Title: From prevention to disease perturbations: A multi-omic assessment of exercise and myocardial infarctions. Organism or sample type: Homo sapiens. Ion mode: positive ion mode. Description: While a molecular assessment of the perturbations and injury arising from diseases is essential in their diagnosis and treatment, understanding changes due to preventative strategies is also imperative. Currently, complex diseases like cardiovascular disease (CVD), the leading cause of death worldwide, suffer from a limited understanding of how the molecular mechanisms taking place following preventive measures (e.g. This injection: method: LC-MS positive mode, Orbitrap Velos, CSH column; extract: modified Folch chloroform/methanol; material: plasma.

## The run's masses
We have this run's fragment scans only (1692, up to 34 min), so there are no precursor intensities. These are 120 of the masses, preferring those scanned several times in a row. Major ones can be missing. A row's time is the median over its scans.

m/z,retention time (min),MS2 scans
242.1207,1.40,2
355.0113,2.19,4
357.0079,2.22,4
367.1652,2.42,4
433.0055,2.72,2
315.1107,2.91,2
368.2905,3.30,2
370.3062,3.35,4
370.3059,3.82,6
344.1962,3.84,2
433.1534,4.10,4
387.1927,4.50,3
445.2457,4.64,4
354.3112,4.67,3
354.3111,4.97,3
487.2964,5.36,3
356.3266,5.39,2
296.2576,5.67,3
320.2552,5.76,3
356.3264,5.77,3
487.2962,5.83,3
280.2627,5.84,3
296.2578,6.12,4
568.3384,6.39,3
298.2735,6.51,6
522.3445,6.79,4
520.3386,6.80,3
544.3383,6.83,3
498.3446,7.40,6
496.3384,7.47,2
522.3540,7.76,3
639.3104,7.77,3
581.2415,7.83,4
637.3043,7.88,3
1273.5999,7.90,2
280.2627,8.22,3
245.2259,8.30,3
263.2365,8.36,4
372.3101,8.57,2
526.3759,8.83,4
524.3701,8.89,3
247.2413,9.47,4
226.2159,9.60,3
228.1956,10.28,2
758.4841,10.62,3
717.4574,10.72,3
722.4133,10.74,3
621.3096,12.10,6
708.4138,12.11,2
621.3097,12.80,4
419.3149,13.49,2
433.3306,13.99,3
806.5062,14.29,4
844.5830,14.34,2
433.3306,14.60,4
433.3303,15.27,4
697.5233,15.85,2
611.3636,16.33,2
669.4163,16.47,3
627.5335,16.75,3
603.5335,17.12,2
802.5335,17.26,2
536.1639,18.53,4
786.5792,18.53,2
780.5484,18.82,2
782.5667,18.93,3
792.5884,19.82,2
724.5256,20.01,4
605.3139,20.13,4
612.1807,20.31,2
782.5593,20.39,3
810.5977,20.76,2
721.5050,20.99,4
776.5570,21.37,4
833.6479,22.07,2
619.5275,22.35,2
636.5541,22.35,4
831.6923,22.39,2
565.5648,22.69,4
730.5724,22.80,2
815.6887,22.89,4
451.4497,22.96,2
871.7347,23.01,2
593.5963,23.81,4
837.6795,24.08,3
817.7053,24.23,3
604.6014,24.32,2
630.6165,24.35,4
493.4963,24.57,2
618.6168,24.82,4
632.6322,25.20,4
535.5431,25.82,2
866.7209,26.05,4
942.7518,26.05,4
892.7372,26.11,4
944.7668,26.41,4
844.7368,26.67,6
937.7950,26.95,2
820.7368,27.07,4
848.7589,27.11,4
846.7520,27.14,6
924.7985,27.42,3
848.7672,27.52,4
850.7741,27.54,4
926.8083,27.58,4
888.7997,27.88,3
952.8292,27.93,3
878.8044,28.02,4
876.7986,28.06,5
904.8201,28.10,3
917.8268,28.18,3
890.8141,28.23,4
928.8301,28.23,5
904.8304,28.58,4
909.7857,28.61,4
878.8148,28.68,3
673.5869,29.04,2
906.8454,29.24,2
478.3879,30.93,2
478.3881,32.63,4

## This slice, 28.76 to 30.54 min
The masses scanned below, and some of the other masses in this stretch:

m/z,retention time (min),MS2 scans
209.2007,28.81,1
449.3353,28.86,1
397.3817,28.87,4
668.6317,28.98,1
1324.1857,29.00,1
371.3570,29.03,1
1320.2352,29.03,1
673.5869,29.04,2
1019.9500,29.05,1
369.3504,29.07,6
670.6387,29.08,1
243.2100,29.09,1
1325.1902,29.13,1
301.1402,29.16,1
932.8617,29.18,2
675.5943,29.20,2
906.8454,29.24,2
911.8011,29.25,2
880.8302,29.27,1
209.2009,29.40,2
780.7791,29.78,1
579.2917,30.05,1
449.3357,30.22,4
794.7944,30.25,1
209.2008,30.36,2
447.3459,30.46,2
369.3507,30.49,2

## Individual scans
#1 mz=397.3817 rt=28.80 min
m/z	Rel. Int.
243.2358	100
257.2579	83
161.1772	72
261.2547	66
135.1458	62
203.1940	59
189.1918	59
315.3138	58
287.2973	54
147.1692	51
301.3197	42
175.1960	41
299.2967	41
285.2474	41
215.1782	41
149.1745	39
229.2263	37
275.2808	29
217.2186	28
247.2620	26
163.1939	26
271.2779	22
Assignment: Best ion formula, uncertain: C29H49+. This scan alone may not settle the call. Much of the strong signal is not assigned to this ion.

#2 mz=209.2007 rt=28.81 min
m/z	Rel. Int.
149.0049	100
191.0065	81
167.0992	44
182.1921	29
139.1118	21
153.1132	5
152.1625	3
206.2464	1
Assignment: The ion is C13H25N2+. This scan alone may not settle the call. Much of the strong signal is not assigned to this ion.

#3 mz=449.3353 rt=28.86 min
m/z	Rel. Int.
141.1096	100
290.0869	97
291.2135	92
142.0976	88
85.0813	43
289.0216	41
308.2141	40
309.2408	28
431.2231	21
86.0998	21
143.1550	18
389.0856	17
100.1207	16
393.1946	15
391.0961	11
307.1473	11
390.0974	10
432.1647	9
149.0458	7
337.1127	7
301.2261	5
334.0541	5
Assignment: Best ion formula, uncertain: C26H45N2O4+. This scan alone may not settle the call. Much of the strong signal is not assigned to this ion.

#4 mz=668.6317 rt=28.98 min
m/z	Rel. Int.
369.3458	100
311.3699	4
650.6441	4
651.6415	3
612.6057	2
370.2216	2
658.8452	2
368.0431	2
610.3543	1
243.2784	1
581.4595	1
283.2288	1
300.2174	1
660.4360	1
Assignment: The ion is C45H82NO2+. Much of the strong signal is not assigned to this ion.

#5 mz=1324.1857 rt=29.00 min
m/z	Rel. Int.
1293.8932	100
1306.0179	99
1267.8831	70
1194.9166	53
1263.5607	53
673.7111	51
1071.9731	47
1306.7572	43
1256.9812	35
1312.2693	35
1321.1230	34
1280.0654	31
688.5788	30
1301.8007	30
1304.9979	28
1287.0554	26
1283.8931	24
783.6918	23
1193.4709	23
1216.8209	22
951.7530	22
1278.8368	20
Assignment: The ion is C90H156NaO4+. Another ion of the same compound would help confirm this.

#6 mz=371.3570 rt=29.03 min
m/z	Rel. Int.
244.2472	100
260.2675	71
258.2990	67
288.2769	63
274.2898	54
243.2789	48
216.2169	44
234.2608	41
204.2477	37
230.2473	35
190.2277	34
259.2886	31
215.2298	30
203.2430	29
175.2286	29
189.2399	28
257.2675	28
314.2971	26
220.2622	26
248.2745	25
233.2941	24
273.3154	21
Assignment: Best ion formula, uncertain: C27H45+. What was isolated is the M+2 isotope of that ion.

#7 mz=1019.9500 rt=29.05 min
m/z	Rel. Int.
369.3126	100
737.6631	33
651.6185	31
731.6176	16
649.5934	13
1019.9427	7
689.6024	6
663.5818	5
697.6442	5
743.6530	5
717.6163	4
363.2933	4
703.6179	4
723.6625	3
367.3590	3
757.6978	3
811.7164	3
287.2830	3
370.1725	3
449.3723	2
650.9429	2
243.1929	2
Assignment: Best ion formula, uncertain: C72H123O2+. This scan alone may not settle the call.

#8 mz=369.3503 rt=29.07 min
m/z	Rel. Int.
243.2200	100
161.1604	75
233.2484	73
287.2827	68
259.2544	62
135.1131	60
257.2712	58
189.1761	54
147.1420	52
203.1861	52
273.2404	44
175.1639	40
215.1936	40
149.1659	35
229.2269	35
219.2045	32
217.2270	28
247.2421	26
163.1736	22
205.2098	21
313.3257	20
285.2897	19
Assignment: The ion is C27H45+. This scan alone may not settle the call. Much of the strong signal is not assigned to this ion.

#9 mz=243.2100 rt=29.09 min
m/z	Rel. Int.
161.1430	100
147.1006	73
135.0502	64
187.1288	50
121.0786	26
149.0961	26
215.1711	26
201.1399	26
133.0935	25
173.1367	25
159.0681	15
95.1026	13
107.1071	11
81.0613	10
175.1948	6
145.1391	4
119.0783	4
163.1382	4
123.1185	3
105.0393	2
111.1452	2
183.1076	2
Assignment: The ion is C18H27+. This scan alone may not settle the call. Much of the strong signal is not assigned to this ion.

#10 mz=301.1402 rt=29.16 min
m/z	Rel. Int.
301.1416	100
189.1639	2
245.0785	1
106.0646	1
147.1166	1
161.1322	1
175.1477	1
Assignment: Tentatively Dibutyl phthalate, CCCCOC(=O)c1ccccc1C(=O)OCCCC or a related isomer (C16H22O4, [M+Na]+).
Peaks: 147.1166 = C11H15+ (C5H7NaO4 lost) | 161.1322 = C12H17+ (C4H5NaO4 lost) | 175.1477 = C13H19+ (C3H3NaO4 lost) | 189.1639 = C14H21+ (C2HNaO4 lost) | 245.0785 = C12H14NaO4+ (C4H8 lost) | 301.1416 = precursor
Structure candidates for C16H22O4 [M+Na]+, most likely first: 0.30 Dibutyl phthalate, CCCCOC(=O)c1ccccc1C(=O)OCCCC | 0.05 Dibutyl terephthalate, CCCCOC(=O)c1ccc(C(=O)OCCCC)cc1 | 0.03 Diisobutyl phthalate, CC(C)COC(=O)c1ccccc1C(=O)OCC(C)C | 0.62 other

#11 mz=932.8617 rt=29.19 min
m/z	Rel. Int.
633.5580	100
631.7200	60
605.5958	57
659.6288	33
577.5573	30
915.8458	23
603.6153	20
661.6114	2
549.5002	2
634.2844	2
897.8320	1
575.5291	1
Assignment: Best ion formula, uncertain: C59H114NO6+.

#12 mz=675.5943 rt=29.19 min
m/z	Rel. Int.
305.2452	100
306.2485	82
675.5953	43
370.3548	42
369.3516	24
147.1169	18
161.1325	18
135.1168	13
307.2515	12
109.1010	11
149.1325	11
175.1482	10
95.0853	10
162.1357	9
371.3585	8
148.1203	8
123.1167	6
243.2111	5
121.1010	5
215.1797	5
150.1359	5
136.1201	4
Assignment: Likely the lipid CE 18:1 (C45H78O2, [M+Na]+). What was isolated is the M+2 isotope of that ion.

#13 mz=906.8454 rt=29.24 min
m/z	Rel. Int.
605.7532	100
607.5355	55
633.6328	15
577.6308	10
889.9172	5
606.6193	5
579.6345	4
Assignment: Best ion formula, uncertain: C57H112NO6+.

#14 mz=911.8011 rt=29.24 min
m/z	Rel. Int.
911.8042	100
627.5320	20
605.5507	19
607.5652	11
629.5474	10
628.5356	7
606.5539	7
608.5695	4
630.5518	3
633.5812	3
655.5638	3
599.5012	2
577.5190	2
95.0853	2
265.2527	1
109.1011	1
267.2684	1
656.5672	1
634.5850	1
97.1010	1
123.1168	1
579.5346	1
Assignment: Likely formula C57H108O6 ([M+Na]+, ion C57H108NaO6+).
Peaks: 95.0853 = C7H11+ | 97.1010 = C7H13+ | 109.1011 = C8H13+ | 123.1168 = C9H15+ | 265.2527 = C18H33O+ | 267.2684 = C18H35O+ | 577.5190 = C37H69O4+ | 599.5012 = C37H68NaO4+ | 605.5507 = C39H73O4+ | 627.5320 = C39H72NaO4+ | 655.5638 = C41H76NaO4+ | 911.8042 = precursor

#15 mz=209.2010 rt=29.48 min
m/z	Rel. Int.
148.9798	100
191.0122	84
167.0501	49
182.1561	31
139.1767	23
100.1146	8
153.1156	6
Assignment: The ion is C13H25N2+. This scan alone may not settle the call. Much of the strong signal is not assigned to this ion.

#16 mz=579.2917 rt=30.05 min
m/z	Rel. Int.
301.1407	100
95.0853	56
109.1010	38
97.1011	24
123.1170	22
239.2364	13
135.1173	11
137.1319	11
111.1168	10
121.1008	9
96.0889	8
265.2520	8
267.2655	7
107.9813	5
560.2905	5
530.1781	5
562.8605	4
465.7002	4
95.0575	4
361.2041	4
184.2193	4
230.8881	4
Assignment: Best ion formula, uncertain: C32H44NaO8+.
Peaks: 95.0853 = C7H11+ | 97.1011 = C7H13+ | 109.1010 = C8H13+ | 111.1168 = C8H15+ | 121.1008 = C9H13+ | 123.1170 = C9H15+ | 135.1173 = C10H15+ | 137.1319 = C10H17+ | 239.2364 = C16H31O+ | 265.2520 = C18H33O+ | 301.1407 = C16H22NaO4+

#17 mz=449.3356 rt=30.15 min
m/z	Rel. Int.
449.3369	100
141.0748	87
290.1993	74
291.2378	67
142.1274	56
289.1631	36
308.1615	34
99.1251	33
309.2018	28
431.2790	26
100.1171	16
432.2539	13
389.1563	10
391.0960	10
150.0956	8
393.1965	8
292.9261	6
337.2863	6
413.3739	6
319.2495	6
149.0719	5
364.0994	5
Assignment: Best ion formula, uncertain: C26H45N2O4+. This scan alone may not settle the call. Much of the strong signal is not assigned to this ion.

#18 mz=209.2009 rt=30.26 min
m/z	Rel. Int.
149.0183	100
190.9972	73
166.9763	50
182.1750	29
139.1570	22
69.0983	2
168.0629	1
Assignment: The ion is C13H25N2+. This scan alone may not settle the call. Much of the strong signal is not assigned to this ion.

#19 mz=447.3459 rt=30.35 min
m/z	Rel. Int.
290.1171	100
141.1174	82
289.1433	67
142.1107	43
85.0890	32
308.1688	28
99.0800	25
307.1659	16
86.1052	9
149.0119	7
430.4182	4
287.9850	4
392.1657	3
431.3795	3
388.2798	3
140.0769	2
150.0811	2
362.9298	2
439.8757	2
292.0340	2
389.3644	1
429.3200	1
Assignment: Best ion formula, uncertain: C28H47O4+. This scan alone may not settle the call. Much of the strong signal is not assigned to this ion.

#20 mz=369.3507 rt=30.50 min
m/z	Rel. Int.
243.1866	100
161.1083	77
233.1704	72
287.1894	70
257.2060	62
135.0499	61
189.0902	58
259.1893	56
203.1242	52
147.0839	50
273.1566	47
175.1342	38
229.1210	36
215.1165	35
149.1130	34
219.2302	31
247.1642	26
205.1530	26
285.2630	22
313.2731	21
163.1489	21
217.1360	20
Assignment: The ion is C27H45+. This scan alone may not settle the call. Much of the strong signal is not assigned to this ion.

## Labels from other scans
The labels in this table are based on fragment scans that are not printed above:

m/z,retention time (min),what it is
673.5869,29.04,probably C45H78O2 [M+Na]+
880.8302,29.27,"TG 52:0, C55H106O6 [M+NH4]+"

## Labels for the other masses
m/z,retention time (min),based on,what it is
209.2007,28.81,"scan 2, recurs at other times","probably C13H25N2+ (the spectrum may be mixed) (perhaps background, or a peak's tail)"
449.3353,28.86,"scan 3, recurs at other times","tentatively C26H45N2O4+ (the spectrum may be mixed) (perhaps background, or a peak's tail)"
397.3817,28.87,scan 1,tentatively C29H49+ (the spectrum may be mixed)
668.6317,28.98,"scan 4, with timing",probably [M+NH4]+ of the molecule that gives 673.5869 (C45H78O2)
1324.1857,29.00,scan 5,probably C90H156NaO4+
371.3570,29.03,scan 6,perhaps an isotope peak of C27H45+
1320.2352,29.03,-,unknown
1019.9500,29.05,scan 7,tentatively C72H123O2+
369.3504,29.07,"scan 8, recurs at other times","probably C27H45+ (the spectrum may be mixed) (perhaps background, or a peak's tail)"
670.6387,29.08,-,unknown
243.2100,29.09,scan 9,probably C18H27+ (the spectrum may be mixed)
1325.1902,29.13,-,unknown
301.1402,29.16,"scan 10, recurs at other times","tentatively Dibutyl phthalate or an isomer, C16H22O4 [M+Na]+, usually a lab contaminant (perhaps background, or a peak's tail)"
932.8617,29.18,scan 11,tentatively C59H114NO6+
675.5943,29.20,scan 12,perhaps an isotope peak of C45H78NaO2+
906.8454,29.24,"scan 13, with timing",probably [M+NH4]+ of the molecule that gives 911.8011 (C57H108O6)
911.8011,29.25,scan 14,probably C57H108O6 [M+Na]+
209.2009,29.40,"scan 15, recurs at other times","probably C13H25N2+ (the spectrum may be mixed) (perhaps background, or a peak's tail)"
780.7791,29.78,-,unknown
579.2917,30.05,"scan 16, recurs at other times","tentatively C32H44NaO8+ (perhaps background, or a peak's tail)"
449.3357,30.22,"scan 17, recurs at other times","tentatively C26H45N2O4+ (the spectrum may be mixed) (perhaps background, or a peak's tail)"
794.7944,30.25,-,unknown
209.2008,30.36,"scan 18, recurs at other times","probably C13H25N2+ (the spectrum may be mixed) (perhaps background, or a peak's tail)"
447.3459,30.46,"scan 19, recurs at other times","tentatively C28H47O4+ (the spectrum may be mixed) (perhaps background, or a peak's tail)"
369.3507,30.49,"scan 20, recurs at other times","probably C27H45+ (the spectrum may be mixed) (perhaps background, or a peak's tail)"

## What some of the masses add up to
- At 29.04 min, 2 masses probably come from one molecule, C45H78O2: 673.5869 [M+Na]+ and 668.6317 [M+NH4]+.
- At 29.25 min, 2 masses probably come from one molecule, C57H108O6: 911.8011 [M+Na]+ and 906.8454 [M+NH4]+.